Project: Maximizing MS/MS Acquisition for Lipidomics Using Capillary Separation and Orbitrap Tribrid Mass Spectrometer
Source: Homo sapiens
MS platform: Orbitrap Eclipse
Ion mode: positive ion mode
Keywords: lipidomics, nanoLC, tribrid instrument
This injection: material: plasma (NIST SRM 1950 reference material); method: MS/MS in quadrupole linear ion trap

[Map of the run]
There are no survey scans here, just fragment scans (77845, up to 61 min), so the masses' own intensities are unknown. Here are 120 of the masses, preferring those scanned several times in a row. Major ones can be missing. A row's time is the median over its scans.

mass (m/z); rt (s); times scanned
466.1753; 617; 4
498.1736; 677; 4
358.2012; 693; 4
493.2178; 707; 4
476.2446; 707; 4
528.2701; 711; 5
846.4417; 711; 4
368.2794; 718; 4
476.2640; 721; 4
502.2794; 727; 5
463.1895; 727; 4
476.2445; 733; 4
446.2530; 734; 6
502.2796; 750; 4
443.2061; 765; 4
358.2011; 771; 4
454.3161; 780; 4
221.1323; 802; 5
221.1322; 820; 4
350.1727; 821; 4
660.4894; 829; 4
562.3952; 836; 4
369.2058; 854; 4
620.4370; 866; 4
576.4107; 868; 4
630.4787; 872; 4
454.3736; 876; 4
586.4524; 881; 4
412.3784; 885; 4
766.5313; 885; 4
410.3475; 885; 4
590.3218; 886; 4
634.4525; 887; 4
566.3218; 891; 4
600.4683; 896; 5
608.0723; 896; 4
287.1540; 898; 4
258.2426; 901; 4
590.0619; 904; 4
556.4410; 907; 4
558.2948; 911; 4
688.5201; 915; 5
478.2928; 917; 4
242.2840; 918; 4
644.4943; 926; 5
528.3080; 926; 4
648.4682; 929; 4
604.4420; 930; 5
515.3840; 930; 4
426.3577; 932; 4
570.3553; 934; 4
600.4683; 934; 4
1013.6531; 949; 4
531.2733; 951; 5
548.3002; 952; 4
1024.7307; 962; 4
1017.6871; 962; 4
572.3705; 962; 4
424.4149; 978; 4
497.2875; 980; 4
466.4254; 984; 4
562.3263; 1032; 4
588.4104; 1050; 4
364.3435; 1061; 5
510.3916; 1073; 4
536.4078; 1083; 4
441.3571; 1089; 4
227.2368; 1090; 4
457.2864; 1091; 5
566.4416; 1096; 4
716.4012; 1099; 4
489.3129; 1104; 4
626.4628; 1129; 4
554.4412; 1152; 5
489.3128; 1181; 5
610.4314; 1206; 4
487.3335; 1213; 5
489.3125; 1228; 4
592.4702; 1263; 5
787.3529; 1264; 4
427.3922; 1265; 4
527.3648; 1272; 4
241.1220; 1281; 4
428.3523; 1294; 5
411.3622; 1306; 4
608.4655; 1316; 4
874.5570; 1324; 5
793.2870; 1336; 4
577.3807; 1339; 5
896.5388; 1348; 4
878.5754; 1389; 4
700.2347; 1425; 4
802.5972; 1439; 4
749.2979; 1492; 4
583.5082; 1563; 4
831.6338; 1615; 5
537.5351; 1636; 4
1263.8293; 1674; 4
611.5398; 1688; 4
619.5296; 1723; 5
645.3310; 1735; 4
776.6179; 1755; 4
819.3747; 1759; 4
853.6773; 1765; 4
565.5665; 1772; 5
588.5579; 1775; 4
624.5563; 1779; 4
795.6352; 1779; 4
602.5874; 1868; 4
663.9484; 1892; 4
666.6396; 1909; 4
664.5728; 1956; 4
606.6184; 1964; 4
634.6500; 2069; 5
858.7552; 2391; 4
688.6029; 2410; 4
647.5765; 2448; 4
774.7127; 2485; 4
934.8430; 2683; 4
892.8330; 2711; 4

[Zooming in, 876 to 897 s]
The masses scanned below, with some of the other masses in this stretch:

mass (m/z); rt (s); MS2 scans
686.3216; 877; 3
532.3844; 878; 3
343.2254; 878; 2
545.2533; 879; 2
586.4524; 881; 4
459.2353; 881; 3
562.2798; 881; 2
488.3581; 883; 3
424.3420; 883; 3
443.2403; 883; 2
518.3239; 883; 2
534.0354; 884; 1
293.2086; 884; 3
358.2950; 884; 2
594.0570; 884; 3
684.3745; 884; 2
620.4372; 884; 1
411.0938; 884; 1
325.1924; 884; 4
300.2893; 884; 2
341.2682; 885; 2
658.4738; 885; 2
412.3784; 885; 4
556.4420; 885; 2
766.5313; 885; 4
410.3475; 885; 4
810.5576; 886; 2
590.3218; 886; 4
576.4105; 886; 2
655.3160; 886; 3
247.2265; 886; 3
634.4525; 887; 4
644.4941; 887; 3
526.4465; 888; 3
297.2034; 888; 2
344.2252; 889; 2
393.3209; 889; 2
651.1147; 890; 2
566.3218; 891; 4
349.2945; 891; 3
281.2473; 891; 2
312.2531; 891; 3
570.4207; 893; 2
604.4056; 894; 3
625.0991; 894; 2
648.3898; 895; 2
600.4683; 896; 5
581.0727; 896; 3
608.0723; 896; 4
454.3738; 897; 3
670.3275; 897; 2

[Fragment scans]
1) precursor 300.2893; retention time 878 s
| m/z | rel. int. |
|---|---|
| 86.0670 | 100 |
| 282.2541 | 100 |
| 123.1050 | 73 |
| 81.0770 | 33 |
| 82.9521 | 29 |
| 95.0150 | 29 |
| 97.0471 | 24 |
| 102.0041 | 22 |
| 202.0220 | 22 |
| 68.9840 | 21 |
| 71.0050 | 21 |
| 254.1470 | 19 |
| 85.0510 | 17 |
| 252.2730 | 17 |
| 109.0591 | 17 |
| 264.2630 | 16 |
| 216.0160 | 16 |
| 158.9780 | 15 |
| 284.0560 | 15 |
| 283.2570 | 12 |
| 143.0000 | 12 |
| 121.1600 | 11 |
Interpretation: Composition C18H38NO2+; not identified further.

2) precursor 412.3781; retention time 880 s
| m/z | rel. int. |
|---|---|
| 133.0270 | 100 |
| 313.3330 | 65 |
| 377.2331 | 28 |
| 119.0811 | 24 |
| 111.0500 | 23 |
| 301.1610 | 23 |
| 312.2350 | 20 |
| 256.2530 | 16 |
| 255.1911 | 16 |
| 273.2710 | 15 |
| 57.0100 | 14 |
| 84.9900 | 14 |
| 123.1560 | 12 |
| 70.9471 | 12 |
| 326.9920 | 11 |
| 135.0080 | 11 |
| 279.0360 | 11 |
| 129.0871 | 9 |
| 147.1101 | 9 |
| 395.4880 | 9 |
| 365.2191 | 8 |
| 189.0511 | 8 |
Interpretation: Ion formula probably C25H50NO3+. This scan alone may not settle the call. Much of the strong signal is not assigned to this ion.

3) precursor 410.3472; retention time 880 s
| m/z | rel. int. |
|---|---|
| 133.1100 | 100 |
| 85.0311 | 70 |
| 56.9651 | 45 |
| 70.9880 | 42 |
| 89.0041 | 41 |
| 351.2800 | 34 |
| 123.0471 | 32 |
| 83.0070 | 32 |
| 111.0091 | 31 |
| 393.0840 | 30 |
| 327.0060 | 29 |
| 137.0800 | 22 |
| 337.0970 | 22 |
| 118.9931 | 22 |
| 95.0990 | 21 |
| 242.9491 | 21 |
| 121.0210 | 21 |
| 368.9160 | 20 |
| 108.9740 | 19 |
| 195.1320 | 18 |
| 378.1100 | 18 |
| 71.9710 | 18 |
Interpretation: Ion formula probably C21H48NO6+. This scan alone may not settle the call. Much of the strong signal is not assigned to this ion.

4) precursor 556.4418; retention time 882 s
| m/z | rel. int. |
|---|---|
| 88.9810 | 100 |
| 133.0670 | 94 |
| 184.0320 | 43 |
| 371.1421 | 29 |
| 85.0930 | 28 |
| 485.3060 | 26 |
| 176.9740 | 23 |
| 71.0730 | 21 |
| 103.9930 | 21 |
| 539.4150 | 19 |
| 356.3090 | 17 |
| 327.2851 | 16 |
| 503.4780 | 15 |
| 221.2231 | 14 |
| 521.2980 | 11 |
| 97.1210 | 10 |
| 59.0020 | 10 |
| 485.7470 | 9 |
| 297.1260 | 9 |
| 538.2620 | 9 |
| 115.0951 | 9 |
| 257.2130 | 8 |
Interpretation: Ion formula probably C28H62NO9+. This scan alone may not settle the call. Much of the strong signal is not assigned to this ion.

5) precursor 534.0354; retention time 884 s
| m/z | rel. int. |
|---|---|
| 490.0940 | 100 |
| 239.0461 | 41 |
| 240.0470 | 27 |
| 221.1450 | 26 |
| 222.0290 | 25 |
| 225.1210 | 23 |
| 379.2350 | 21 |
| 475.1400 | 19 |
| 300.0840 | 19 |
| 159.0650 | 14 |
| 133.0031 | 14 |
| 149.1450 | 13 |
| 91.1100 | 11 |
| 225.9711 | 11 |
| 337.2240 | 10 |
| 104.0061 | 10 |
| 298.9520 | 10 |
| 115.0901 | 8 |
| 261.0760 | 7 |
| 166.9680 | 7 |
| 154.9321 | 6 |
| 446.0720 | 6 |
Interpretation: Formula: undetermined. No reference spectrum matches.

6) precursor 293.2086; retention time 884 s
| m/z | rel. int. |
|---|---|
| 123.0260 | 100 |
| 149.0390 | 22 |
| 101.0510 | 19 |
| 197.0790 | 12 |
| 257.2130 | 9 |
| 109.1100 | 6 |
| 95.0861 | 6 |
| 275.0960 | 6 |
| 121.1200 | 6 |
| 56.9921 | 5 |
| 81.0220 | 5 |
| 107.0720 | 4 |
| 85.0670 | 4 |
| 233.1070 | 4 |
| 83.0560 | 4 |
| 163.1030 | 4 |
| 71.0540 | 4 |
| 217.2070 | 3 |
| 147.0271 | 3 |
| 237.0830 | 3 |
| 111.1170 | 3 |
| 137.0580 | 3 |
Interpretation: Ion formula probably C16H30NaO3+. May be an in-source fragment. Much of the strong signal is not assigned to this ion.

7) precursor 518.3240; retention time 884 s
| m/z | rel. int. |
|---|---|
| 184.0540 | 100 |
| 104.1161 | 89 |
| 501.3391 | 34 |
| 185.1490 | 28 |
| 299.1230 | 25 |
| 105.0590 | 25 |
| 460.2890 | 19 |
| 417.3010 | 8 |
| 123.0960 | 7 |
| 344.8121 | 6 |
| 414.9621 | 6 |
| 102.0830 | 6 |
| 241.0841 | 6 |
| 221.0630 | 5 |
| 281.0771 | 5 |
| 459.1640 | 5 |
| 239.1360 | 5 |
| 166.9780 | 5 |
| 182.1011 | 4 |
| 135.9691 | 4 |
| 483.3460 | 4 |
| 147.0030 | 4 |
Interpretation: Ion formula probably C26H49NO7P+. This scan alone may not settle the call. Much of the strong signal is not assigned to this ion.

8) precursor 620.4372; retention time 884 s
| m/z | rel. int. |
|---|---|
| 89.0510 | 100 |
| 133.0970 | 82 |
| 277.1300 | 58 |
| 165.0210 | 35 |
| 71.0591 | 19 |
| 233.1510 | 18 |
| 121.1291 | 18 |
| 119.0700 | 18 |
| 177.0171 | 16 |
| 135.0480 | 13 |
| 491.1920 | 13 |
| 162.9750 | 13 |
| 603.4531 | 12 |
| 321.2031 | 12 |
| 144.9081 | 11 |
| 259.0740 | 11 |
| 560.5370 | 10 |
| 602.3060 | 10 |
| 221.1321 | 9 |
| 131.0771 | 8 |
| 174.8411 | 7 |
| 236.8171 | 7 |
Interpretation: Formula: undetermined. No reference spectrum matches.

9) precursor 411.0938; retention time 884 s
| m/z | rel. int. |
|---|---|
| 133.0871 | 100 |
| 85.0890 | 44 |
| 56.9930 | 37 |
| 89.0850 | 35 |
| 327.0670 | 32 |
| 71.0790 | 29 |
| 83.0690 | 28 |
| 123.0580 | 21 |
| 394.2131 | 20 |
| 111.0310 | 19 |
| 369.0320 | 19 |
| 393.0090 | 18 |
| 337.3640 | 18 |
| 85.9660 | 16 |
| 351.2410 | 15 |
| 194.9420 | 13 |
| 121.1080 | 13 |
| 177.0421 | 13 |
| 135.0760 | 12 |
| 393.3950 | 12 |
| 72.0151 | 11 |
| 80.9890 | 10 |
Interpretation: Formula: undetermined. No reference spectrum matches.

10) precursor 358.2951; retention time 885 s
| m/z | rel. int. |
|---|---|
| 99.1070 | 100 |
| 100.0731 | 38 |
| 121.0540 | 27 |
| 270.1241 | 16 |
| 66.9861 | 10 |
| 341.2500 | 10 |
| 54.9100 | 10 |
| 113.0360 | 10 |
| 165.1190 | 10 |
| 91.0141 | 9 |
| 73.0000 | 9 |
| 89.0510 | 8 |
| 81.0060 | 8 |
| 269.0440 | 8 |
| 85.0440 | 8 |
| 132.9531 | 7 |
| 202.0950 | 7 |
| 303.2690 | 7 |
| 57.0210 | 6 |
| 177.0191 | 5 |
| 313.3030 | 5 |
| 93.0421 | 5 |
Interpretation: Ion formula probably C20H40NO4+. Much of the strong signal is not assigned to this ion.

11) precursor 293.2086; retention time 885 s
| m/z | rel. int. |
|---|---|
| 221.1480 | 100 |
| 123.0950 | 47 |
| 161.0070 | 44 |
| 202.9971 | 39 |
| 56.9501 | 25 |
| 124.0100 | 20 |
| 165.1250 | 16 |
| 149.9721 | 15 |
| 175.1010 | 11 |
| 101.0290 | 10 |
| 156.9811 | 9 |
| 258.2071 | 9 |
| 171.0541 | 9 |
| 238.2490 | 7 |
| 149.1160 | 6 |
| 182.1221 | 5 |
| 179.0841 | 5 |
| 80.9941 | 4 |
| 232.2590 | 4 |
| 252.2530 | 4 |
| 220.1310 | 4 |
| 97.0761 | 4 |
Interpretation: Ion formula probably C16H30NaO3+. May be an in-source fragment. Much of the strong signal is not assigned to this ion.

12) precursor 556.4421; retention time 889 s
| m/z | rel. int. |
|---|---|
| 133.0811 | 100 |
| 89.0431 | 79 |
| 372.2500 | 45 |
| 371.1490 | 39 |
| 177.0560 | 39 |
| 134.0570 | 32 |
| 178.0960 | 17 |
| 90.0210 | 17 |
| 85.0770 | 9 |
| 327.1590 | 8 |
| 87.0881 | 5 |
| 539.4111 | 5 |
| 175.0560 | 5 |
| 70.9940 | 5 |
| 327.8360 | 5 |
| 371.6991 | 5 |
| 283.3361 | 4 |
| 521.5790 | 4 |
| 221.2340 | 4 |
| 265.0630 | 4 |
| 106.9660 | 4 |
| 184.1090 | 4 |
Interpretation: C28H62NO9+; most likely C28H58O9 as [M+NH4]+. No structure assigned. Much of the strong signal is not assigned to this ion.

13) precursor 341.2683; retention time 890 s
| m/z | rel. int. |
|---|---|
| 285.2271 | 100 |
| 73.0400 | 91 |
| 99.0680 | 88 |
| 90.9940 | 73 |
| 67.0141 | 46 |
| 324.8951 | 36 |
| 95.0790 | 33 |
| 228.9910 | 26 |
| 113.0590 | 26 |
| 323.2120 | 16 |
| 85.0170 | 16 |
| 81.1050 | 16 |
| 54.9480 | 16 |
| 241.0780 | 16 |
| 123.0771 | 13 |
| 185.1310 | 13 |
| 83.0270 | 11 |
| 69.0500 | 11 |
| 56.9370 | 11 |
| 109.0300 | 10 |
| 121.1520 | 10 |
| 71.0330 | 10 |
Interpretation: Ion formula probably C20H37O4+. This scan alone may not settle the call. Much of the strong signal is not assigned to this ion.

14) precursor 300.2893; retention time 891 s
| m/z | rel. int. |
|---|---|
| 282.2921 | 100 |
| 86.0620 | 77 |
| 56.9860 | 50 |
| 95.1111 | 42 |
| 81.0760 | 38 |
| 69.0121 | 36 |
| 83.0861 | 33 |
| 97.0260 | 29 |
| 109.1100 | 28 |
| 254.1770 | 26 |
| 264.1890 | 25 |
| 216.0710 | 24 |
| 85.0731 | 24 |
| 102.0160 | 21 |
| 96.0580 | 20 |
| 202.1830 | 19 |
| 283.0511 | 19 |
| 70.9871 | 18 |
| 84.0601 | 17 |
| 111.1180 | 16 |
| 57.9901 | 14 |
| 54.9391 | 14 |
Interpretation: Ion formula probably C18H38NO2+. Much of the strong signal is not assigned to this ion.

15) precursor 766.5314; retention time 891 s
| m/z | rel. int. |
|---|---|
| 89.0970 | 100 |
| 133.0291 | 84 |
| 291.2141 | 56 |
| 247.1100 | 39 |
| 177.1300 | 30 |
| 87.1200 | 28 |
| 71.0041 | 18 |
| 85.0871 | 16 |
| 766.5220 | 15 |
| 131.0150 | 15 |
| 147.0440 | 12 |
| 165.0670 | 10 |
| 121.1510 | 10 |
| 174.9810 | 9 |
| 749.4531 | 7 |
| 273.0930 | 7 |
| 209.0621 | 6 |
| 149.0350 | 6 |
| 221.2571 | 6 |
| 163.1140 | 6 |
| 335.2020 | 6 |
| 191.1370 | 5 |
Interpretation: Ion formula probably C39H76NO13+. This scan alone may not settle the call.

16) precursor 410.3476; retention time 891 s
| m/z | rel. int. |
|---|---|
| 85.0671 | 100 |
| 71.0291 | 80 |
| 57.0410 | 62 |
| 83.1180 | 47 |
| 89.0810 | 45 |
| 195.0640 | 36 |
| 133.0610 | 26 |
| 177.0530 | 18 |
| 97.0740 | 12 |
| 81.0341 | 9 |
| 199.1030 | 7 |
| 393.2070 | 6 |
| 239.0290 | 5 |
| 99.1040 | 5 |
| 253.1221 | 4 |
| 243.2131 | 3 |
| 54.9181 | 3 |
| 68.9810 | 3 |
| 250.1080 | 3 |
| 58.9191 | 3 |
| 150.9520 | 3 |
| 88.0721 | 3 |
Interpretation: Composition C21H48NO6+; not identified further. This scan alone may not settle the call. Much of the strong signal is not assigned to this ion.

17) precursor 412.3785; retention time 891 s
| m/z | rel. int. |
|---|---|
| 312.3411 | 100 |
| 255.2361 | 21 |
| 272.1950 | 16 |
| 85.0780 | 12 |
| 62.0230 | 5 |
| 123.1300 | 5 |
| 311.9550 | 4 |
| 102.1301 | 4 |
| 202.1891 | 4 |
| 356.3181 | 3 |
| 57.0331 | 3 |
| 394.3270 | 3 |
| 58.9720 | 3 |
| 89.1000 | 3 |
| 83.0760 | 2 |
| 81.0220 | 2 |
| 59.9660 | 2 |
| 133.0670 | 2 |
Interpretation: Ion formula probably C25H50NO3+.

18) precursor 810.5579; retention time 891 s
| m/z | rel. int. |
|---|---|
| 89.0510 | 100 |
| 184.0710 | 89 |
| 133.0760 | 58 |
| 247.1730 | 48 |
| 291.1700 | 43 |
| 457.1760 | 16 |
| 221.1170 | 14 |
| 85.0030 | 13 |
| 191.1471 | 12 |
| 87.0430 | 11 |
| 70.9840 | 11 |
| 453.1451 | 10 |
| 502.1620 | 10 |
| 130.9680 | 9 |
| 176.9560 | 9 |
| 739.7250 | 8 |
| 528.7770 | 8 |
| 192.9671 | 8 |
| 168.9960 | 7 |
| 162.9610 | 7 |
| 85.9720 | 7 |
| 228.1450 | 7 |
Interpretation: Formula: undetermined. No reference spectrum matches.

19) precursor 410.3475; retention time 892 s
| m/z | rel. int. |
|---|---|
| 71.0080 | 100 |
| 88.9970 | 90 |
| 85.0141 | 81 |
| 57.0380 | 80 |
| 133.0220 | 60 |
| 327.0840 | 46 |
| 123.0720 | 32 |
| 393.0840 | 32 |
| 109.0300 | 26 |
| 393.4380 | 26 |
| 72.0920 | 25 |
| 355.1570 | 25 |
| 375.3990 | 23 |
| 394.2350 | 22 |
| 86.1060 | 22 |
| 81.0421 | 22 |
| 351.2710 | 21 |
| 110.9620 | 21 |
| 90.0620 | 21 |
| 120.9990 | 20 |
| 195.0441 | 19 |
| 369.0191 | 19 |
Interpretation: Composition C21H48NO6+; not identified further. This scan alone may not settle the call. Much of the strong signal is not assigned to this ion.

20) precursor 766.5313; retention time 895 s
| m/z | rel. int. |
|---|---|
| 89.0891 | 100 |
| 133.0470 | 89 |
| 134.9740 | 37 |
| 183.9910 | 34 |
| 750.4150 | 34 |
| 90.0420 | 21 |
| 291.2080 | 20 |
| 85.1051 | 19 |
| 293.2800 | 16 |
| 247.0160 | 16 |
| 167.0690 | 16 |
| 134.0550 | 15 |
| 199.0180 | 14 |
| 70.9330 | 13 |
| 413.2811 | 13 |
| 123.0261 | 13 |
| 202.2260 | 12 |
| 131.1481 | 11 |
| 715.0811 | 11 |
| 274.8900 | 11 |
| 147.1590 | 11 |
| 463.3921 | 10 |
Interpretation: Composition C39H76NO13+; not identified further. This scan alone may not settle the call. Much of the strong signal is not assigned to this ion.

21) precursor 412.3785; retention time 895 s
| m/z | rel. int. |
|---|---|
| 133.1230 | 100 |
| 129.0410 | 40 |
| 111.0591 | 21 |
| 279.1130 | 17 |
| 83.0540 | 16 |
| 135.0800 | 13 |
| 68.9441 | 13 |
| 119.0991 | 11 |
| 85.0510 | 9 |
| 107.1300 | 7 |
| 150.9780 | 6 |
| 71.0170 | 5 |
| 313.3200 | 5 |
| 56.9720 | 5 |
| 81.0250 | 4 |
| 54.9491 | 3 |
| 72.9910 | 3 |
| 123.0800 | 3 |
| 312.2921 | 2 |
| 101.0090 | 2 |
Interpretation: Composition C25H50NO3+; not identified further. This scan alone may not settle the call.

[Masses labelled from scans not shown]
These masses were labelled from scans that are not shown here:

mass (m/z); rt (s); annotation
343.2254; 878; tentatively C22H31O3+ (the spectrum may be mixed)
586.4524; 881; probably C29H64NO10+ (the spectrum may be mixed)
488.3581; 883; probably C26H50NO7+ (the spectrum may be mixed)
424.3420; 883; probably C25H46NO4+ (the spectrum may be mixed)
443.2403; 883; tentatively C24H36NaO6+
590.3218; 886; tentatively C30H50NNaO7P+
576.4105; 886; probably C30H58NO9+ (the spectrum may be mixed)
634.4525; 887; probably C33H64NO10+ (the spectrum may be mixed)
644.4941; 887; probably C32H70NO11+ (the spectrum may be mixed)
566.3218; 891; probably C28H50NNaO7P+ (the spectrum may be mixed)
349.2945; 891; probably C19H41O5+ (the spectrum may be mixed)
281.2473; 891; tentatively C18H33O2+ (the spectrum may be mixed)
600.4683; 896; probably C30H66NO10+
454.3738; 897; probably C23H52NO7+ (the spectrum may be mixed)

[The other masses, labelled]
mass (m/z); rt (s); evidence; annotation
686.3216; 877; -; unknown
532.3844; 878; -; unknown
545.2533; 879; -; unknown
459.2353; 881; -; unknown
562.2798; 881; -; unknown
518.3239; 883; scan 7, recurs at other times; tentatively C26H49NO7P+ (the spectrum may be mixed) (perhaps background, or a peak's tail)
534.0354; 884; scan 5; unknown
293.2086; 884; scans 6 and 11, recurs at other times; tentatively C16H30NaO3+ (the spectrum may be mixed) (perhaps background, or a peak's tail)
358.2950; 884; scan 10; tentatively C20H40NO4+ (the spectrum may be mixed)
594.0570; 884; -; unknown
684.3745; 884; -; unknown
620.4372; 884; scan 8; unknown
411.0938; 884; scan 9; unknown
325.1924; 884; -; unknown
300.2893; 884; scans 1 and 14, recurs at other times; probably C18H38NO2+ (perhaps background, or a peak's tail)
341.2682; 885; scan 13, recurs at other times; tentatively C20H37O4+ (the spectrum may be mixed) (perhaps background, or a peak's tail)
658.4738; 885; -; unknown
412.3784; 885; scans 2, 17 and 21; tentatively C25H50NO3+ (the spectrum may be mixed)
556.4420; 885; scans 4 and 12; probably C28H58O9 [M+NH4]+ (the spectrum may be mixed)
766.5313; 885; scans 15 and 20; tentatively C39H76NO13+
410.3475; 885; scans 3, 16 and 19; tentatively C21H48NO6+ (the spectrum may be mixed)
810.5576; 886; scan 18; unknown
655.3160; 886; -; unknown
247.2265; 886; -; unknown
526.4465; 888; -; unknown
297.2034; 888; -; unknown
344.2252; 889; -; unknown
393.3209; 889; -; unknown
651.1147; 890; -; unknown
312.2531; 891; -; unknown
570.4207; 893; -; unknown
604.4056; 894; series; probably a PEG-type polymer or detergent, one of a series with steps of C2H4O
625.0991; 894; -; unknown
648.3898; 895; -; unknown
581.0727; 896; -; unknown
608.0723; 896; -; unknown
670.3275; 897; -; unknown